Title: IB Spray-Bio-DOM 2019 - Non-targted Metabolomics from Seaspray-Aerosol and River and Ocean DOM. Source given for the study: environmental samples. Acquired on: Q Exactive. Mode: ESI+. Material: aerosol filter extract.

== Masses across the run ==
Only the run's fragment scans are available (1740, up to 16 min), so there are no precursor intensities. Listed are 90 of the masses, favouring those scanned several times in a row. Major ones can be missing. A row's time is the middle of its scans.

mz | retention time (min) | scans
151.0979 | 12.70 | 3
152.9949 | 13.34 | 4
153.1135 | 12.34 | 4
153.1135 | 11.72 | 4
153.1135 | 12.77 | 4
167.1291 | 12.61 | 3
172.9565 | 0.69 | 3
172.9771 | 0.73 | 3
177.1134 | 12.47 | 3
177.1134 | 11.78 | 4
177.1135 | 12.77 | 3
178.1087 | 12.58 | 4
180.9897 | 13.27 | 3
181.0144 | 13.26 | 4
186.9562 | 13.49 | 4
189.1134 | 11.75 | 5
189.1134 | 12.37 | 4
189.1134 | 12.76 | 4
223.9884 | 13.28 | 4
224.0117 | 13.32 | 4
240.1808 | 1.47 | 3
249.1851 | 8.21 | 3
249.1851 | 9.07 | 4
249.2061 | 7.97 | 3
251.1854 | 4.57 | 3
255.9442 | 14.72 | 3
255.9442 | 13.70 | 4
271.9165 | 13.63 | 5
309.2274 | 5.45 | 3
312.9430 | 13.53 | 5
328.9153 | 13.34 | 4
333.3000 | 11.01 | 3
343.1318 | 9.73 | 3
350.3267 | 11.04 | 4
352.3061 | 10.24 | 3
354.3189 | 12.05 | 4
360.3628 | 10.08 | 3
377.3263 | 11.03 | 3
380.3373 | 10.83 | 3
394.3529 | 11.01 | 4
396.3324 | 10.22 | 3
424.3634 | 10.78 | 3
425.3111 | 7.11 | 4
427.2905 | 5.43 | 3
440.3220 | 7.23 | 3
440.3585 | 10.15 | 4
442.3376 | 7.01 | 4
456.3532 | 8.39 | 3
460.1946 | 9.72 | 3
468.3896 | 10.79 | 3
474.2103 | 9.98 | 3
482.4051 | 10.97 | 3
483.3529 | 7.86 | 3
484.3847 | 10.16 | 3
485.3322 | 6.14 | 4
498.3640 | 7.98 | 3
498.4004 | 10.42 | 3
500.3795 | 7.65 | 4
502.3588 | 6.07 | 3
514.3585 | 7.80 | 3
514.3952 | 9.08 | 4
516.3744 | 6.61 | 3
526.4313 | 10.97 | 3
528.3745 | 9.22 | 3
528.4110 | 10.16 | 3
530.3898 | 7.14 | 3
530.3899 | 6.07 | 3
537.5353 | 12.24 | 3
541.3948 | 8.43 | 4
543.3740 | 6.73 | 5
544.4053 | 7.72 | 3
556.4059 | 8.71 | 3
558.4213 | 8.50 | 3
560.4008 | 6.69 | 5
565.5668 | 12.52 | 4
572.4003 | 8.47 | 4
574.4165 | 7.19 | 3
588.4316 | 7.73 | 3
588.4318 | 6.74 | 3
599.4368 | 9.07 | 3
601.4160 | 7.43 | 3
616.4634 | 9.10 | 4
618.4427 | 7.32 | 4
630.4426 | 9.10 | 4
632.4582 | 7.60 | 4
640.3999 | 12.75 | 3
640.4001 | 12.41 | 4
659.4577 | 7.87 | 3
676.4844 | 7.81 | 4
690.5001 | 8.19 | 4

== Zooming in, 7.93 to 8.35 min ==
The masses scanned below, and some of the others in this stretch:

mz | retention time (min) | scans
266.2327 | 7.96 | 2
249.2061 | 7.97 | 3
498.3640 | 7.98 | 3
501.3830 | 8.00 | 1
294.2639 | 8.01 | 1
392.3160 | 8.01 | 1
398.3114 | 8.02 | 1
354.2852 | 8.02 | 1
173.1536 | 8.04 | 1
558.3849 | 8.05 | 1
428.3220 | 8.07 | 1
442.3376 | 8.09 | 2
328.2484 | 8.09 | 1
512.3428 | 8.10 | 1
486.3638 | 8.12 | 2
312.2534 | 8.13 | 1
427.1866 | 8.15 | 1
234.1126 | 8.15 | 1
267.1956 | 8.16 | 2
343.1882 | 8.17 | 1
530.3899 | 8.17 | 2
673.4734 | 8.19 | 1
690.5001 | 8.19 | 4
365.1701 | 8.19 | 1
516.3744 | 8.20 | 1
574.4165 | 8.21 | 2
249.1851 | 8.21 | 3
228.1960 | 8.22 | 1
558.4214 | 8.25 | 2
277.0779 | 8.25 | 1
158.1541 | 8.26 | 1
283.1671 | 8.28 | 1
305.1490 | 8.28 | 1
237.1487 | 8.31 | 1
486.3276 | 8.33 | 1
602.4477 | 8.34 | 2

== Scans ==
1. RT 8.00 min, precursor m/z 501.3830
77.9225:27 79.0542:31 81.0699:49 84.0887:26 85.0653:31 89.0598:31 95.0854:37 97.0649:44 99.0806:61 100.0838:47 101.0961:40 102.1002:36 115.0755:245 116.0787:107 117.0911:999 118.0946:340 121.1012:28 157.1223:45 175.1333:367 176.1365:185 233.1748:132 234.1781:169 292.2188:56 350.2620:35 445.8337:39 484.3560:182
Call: Tentatively PPG (8), CC(O)COC(C)COC(C)COC(C)COC(C)COC(C)COC(C)COC(C)CO or a related isomer (C24H50O9, [M+NH4]+). What was isolated is the M+1 isotope of that ion.

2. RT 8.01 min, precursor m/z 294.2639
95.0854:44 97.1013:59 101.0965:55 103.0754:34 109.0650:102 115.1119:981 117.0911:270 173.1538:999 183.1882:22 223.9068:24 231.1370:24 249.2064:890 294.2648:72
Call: Likely formula C15H32O4 ([M+NH4]+, ion C15H36NO4+).
Annotated peaks: 294.2648 precursor; 249.2064 C13H29O4+; 117.0911 C6H13O2+; 115.1119 C7H15O+; 109.0650 C7H9O+; 101.0965 C6H13O+; 97.1013 C7H13+; 95.0854 C7H11+
Chance of each structure for C15H32O4 [M+NH4]+: 1-[2-[2-(2-ethoxypropoxy)propoxy]propoxy]butane, CCCCOCC(C)OCC(C)OCC(C)OCC (0.11); none of these (0.89)

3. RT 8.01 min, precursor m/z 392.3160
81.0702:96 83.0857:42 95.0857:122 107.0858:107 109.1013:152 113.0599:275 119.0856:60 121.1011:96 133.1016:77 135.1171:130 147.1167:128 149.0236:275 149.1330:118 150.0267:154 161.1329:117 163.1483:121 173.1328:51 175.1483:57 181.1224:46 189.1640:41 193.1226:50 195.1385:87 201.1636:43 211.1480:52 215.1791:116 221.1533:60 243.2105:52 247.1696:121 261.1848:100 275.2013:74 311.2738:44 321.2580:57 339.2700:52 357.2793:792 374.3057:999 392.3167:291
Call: Tentatively CC(CCC(=O)O)C1CCC2C3C(O)CC4CC(N)CCC4(C)C3CCC12C or a related isomer (C24H41NO3, [M+H]+).
Annotated peaks: 392.3167 precursor; 374.3057 C24H40NO2+; 357.2793 C24H37O2+; 321.2580 C24H33+; 311.2738 C23H35+; 275.2013 C18H27O2+; 261.1848 C17H25O2+; 247.1696 C16H23O2+; 243.2105 C18H27+; 221.1533 C14H21O2+; 215.1791 C16H23+; 211.1480 C16H19+; 201.1636 C15H21+; 195.1385 C12H19O2+; 193.1226 C12H17O2+; 189.1640 C14H21+; 181.1224 C11H17O2+; 175.1483 C13H19+; 173.1328 C13H17+; 163.1483 C12H19+; 161.1329 C12H17+; 149.1330 C11H17+; 149.0236 C8H5O3+; 147.1167 C11H15+; 135.1171 C10H15+; 133.1016 C10H13+; 121.1011 C9H13+; 119.0856 C9H11+; 113.0599 C6H9O2+; 109.1013 C8H13+; 107.0858 C8H11+; 95.0857 C7H11+; 83.0857 C6H11+; 81.0702 C6H9+
Chance of each structure for C24H41NO3 [M+H]+: CC(CCC(=O)O)C1CCC2C3C(O)CC4CC(N)CCC4(C)C3CCC12C (0.12); CC(CCC(=O)O)C1CCC2C3CCC4CC(N)CCC4(C)C3CC(O)C12C (0.08); none of these (0.80)

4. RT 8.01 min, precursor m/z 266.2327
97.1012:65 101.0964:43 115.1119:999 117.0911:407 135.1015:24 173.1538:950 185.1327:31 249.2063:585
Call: Likely Tri(propylene glycol) butyl ether, CCCCOCC(C)OCC(C)OCC(C)O (C13H28O4, [M+NH4]+). Class: Organooxygen compounds.
Annotated peaks: 249.2063 C13H29O4+; 173.1538 C10H21O2+; 117.0911 C6H13O2+; 115.1119 C7H15O+; 101.0964 C6H13O+; 97.1012 C7H13+
Chance of each structure for C13H28O4 [M+NH4]+: Tri(propylene glycol) butyl ether, CCCCOCC(C)OCC(C)OCC(C)O (0.71); 3-[3-(3-butoxypropoxy)propoxy]propan-1-ol, CCCCOCCCOCCCOCCCO (0.08); none of these (0.21)

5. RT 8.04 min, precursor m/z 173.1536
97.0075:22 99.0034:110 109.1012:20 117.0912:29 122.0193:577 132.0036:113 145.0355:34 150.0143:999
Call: Likely formula C10H20O2 ([M+H]+, ion C10H21O2+). Much of the strong signal is not assigned to this ion.

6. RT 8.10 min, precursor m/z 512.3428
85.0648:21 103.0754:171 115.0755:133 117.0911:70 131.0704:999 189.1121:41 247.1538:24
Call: Tentative composition C24H50NO10+.
Annotated peaks: 189.1121 C9H17O4+; 131.0704 C6H11O3+; 117.0911 C6H13O2+; 115.0755 C6H11O2+; 103.0754 C5H11O2+

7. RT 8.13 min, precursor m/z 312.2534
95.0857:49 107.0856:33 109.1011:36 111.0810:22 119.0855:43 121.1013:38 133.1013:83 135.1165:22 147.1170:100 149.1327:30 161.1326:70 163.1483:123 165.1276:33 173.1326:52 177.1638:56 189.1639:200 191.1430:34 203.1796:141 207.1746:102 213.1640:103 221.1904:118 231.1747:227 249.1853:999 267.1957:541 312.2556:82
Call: Likely formula C18H30O3 ([M+NH4]+, ion C18H34NO3+).
Annotated peaks: 312.2556 precursor; 267.1957 C16H27O3+; 249.1853 C16H25O2+; 231.1747 C16H23O+; 221.1904 C15H25O+; 213.1640 C16H21+; 207.1746 C14H23O+; 203.1796 C15H23+; 177.1638 C13H21+; 163.1483 C12H19+; 161.1326 C12H17+; 147.1170 C11H15+; 133.1013 C10H13+; 119.0855 C9H11+; 95.0857 C7H11+

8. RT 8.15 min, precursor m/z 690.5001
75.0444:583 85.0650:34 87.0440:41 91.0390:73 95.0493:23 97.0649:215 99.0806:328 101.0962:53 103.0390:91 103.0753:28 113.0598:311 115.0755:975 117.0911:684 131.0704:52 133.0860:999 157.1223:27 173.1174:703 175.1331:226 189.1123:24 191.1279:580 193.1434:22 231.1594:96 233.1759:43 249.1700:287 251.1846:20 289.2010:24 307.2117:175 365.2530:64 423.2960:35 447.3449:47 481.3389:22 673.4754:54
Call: Likely formula C33H68O13 ([M+NH4]+, ion C33H72NO13+).
Annotated peaks: 673.4754 C33H69O13+; 365.2530 C18H37O7+; 307.2117 C15H31O6+; 249.1700 C12H25O5+; 233.1759 C12H25O4+; 231.1594 C12H23O4+; 191.1279 C9H19O4+; 175.1331 C9H19O3+; 173.1174 C9H17O3+; 133.0860 C6H13O3+; 131.0704 C6H11O3+; 117.0911 C6H13O2+; 115.0755 C6H11O2+; 113.0598 C6H9O2+; 103.0390 C4H7O3+; 101.0962 C6H13O+; 99.0806 C6H11O+; 97.0649 C6H9O+; 91.0390 C3H7O3+; 87.0440 C4H7O2+; 75.0444 C3H7O2+

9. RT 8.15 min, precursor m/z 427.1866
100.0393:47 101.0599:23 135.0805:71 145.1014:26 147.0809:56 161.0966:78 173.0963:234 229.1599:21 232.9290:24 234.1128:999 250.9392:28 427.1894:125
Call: [M+H]+ of C23H26N2O6; best candidate, uncertain: CC(C)(c1ccc(OCC2CNC(=O)O2)cc1)c1ccc(OCC2CNC(=O)O2)cc1.
Annotated peaks: 427.1894 precursor; 234.1128 C13H16NO3+; 173.0963 C12H13O+; 161.0966 C11H13O+; 147.0809 C10H11O+; 135.0805 C9H11O+; 100.0393 C4H6NO2+
Chance of each structure for C23H26N2O6 [M+H]+: CC(C)(c1ccc(OCC2CNC(=O)O2)cc1)c1ccc(OCC2CNC(=O)O2)cc1 (0.56); none of these (0.44)

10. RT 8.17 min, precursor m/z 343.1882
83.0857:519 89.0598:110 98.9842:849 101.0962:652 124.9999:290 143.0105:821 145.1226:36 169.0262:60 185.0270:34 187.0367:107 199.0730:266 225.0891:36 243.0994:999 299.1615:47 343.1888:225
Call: [M+H]+ of C14H31O7P; best candidate, uncertain: bis(2-butoxyethyl) 2-hydroxyethyl phosphate, CCCCOCCOP(=O)(OCCO)OCCOCCCC.
Annotated peaks: 343.1888 precursor; 299.1615 C12H28O6P+; 243.0994 C8H20O6P+; 199.0730 C6H16O5P+; 187.0367 C4H12O6P+; 169.0262 C4H10O5P+; 143.0105 C2H8O5P+; 124.9999 C2H6O4P+; 101.0962 C6H13O+; 98.9842 H4O4P+; 89.0598 C4H9O2+; 83.0857 C6H11+
Chance of each structure for C14H31O7P [M+H]+: bis(2-butoxyethyl) 2-hydroxyethyl phosphate, CCCCOCCOP(=O)(OCCO)OCCOCCCC (0.63); CCCCOCCOCCOP(=O)(O)OCCOCCCC (in silico) (0.05); none of these (0.32)

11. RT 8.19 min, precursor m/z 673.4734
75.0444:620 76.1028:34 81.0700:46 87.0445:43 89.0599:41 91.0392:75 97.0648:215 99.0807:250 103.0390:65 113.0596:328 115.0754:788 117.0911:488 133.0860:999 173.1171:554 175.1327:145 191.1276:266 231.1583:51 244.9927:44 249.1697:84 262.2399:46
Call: Appears at about the same time as scan 8, and the two masses fit one molecule, C33H68O13, as [M+NH4]+ there and [M+H]+ here. The ion is then C33H69O13+.
Annotated peaks: 249.1697 C12H25O5+; 231.1583 C12H23O4+; 191.1276 C9H19O4+; 175.1327 C9H19O3+; 173.1171 C9H17O3+; 133.0860 C6H13O3+; 117.0911 C6H13O2+; 115.0754 C6H11O2+; 113.0596 C6H9O2+; 103.0390 C4H7O3+; 99.0807 C6H11O+; 97.0648 C6H9O+; 91.0392 C3H7O3+; 89.0599 C4H9O2+; 87.0445 C4H7O2+; 81.0700 C6H9+; 75.0444 C3H7O2+

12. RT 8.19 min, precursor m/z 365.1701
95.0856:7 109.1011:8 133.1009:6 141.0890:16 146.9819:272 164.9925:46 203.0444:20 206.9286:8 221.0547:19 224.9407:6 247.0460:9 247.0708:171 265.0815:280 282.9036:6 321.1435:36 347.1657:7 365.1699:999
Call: Elutes with scan 10, and the two masses fit one molecule, C14H31O7P, as [M+H]+ there and [M+Na]+ here. Likely bis(2-butoxyethyl) 2-hydroxyethyl phosphate, CCCCOCCOP(=O)(OCCO)OCCOCCCC (C14H31O7P, [M+Na]+).
Annotated peaks: 365.1699 precursor; 321.1435 C12H27NaO6P+; 265.0815 C8H19NaO6P+; 247.0708 C8H17NaO5P+; 221.0547 C6H15NaO5P+; 203.0444 C6H13NaO4P+; 164.9925 C2H7NaO5P+; 146.9819 C2H5NaO4P+; 141.0890 C6H14NaO2+
Chance of each structure for C14H31O7P [M+Na]+: bis(2-butoxyethyl) 2-hydroxyethyl phosphate, CCCCOCCOP(=O)(OCCO)OCCOCCCC (0.74); none of these (0.26)

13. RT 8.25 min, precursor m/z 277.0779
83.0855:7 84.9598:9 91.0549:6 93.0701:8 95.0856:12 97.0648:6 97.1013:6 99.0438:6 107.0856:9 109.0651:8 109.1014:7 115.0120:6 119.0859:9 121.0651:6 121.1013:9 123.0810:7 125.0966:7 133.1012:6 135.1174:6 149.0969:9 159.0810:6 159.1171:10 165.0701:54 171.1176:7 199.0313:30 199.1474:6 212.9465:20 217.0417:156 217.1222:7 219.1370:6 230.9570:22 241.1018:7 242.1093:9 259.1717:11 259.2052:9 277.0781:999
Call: Tentative composition C19H14Cl+.

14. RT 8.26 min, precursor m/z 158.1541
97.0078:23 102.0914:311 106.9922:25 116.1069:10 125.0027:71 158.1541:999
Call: Likely formula C9H19NO ([M+H]+, ion C9H20NO+).
Annotated peaks: 158.1541 precursor; 102.0914 C5H12NO+

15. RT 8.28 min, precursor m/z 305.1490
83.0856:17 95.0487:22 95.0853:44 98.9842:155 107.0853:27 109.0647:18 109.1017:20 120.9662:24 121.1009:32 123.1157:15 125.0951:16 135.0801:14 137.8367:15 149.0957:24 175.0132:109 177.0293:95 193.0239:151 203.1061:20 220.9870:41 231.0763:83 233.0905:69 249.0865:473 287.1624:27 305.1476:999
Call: Likely formula C12H27O5P ([M+Na]+, ion C12H27NaO5P+).
Annotated peaks: 305.1476 precursor; 249.0865 C8H19NaO5P+; 231.0763 C8H17NaO4P+; 193.0239 C4H11NaO5P+; 177.0293 C4H11NaO4P+; 175.0132 C4H9NaO4P+; 149.0957 C10H13O+; 121.1009 C9H13+; 109.1017 C8H13+; 107.0853 C8H11+; 95.0853 C7H11+; 95.0487 C6H7O+
Chance of each structure for C12H27O5P [M+Na]+: dibutyl 3-hydroxybutyl phosphate, CCCCOP(=O)(OCCCC)OCCC(C)O (0.18); CC(C)COP(=O)(OCC(C)C)OCC(C)(C)O (in silico) (0.07); CC(C)COP(=O)(OCC(C)C)OCC(C)CO (in silico) (0.03); none of these (0.72)

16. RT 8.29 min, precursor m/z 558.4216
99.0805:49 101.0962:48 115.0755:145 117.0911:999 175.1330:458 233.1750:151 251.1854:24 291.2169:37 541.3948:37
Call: [M+NH4]+ of C27H56O10; best candidate, uncertain: PPG (9), CC(O)COC(C)COC(C)COC(C)COC(C)COC(C)COC(C)COC(C)COC(C)CO.
Annotated peaks: 233.1750 C12H25O4+; 175.1330 C9H19O3+; 117.0911 C6H13O2+; 115.0755 C6H11O2+; 101.0962 C6H13O+; 99.0805 C6H11O+
Chance of each structure for C27H56O10 [M+NH4]+: PPG (9), CC(O)COC(C)COC(C)COC(C)COC(C)COC(C)COC(C)COC(C)COC(C)CO (0.67); none of these (0.33)

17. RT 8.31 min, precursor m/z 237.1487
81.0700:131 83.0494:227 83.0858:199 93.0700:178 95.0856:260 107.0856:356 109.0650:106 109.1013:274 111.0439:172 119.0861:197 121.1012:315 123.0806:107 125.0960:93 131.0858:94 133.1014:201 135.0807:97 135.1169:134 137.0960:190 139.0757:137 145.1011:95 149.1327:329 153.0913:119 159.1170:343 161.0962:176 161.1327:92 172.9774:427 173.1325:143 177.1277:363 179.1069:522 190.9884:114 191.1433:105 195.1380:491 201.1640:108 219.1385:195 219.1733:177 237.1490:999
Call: Likely formula C14H20O3 ([M+H]+, ion C14H21O3+).
Annotated peaks: 237.1490 precursor; 219.1385 C14H19O2+; 195.1380 C12H19O2+; 191.1433 C13H19O+; 179.1069 C11H15O2+; 177.1277 C12H17O+; 173.1325 C13H17+; 161.1327 C12H17+; 161.0962 C11H13O+; 159.1170 C12H15+; 153.0913 C9H13O2+; 149.1327 C11H17+; 145.1011 C11H13+; 139.0757 C8H11O2+; 137.0960 C9H13O+; 135.1169 C10H15+; 135.0807 C9H11O+; 133.1014 C10H13+; 131.0858 C10H11+; 125.0960 C8H13O+; 123.0806 C8H11O+; 121.1012 C9H13+; 119.0861 C9H11+; 111.0439 C6H7O2+; 109.1013 C8H13+; 109.0650 C7H9O+; 107.0856 C8H11+; 95.0856 C7H11+; 93.0700 C7H9+; 83.0858 C6H11+; 83.0494 C5H7O+; 81.0700 C6H9+

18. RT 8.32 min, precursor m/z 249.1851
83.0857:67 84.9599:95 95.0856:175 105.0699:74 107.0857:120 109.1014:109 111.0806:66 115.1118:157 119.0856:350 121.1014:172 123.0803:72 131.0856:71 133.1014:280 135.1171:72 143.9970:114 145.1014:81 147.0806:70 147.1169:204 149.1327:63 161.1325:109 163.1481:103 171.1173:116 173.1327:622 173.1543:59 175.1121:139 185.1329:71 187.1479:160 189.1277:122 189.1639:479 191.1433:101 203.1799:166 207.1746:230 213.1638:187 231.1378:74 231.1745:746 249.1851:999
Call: Ion formula C16H25O2+; adduct and structure open.
Annotated peaks: 249.1851 precursor; 231.1745 C16H23O+; 213.1638 C16H21+; 207.1746 C14H23O+; 203.1799 C15H23+; 191.1433 C13H19O+; 189.1639 C14H21+; 189.1277 C13H17O+; 187.1479 C14H19+; 185.1329 C14H17+; 175.1121 C12H15O+; 173.1543 C10H21O2+; 173.1327 C13H17+; 171.1173 C13H15+; 163.1481 C12H19+; 161.1325 C12H17+; 149.1327 C11H17+; 147.1169 C11H15+; 147.0806 C10H11O+; 145.1014 C11H13+; 135.1171 C10H15+; 133.1014 C10H13+; 131.0856 C10H11+; 123.0803 C8H11O+; 121.1014 C9H13+; 119.0856 C9H11+; 115.1118 C7H15O+; 111.0806 C7H11O+; 109.1014 C8H13+; 107.0857 C8H11+; 105.0699 C8H9+; 95.0856 C7H11+; 83.0857 C6H11+

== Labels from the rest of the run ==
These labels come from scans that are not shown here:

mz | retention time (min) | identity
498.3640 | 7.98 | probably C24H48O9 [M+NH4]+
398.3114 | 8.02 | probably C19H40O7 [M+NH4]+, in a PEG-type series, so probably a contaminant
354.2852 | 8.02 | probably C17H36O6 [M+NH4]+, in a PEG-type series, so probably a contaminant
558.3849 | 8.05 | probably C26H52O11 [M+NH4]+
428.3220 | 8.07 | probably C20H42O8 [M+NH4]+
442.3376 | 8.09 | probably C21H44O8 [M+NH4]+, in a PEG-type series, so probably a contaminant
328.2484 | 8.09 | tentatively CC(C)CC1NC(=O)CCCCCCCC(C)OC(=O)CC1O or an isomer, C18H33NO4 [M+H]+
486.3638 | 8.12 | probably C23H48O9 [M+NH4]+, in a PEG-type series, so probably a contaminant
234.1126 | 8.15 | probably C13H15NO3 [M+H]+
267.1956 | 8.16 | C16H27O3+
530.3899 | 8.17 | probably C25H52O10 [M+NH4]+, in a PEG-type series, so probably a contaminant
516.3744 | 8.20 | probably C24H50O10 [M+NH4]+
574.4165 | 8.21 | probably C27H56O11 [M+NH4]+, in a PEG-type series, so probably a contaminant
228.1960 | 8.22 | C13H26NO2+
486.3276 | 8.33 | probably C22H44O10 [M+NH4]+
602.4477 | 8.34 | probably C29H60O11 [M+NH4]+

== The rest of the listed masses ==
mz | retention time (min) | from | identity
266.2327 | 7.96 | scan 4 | likely Tri(propylene glycol) butyl ether, C13H28O4 [M+NH4]+, usually a lab contaminant
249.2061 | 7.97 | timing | probably [M+H]+ of the molecule that gives 266.2327 (likely Tri(propylene glycol) butyl ether), usually a lab contaminant
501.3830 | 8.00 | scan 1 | perhaps an isotope peak of C24H54NO9+
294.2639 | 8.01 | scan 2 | probably C15H32O4 [M+NH4]+
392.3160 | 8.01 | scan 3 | tentatively CC(CCC(=O)O)C1CCC2C3C(O)CC4CC(N)CCC4(C)C3CCC12C or an isomer, C24H41NO3 [M+H]+
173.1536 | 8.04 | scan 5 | probably C10H20O2 [M+H]+ (the spectrum may be mixed)
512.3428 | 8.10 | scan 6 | tentatively C24H50NO10+
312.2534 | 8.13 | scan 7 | probably C18H30O3 [M+NH4]+
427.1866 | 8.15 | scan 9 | tentatively CC(C)(c1ccc(OCC2CNC(=O)O2)cc1)c1ccc(OCC2CNC(=O)O2)cc1, C23H26N2O6 [M+H]+, usually a lab contaminant
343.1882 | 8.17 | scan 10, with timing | probably [M+H]+ of the molecule that gives 365.1701 (likely bis(2-butoxyethyl) 2-hydroxyethyl phosphate), usually a lab contaminant
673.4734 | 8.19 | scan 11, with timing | probably [M+H]+ of the molecule that gives 690.5001 (C33H68O13)
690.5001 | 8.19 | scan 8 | probably C33H68O13 [M+NH4]+
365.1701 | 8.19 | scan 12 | likely bis(2-butoxyethyl) 2-hydroxyethyl phosphate, C14H31O7P [M+Na]+, usually a lab contaminant
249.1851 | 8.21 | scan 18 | C16H25O2+
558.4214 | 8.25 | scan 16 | tentatively PPG (9), C27H56O10 [M+NH4]+, usually a lab contaminant
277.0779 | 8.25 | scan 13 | tentatively C19H14Cl+
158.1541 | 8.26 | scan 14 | probably C9H19NO [M+H]+
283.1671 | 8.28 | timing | probably [M+H]+ of the molecule that gives 305.1490 (C12H27O5P)
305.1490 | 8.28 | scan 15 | probably C12H27O5P [M+Na]+
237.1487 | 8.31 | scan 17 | probably C14H20O3 [M+H]+

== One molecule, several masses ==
- At 7.96 min, 2 masses probably come from one molecule, likely Tri(propylene glycol) butyl ether (C13H28O4), usually a lab contaminant: 266.2327 [M+NH4]+ and 249.2061 [M+H]+.
- At 8.19 min, 2 masses probably come from one molecule, C33H68O13: 690.5001 [M+NH4]+ and 673.4734 [M+H]+.
- At 8.19 min, 2 masses probably come from one molecule, likely bis(2-butoxyethyl) 2-hydroxyethyl phosphate (C14H31O7P), usually a lab contaminant: 365.1701 [M+Na]+ and 343.1882 [M+H]+.
- At 8.28 min, 2 masses probably come from one molecule, C12H27O5P: 305.1490 [M+Na]+ and 283.1671 [M+H]+.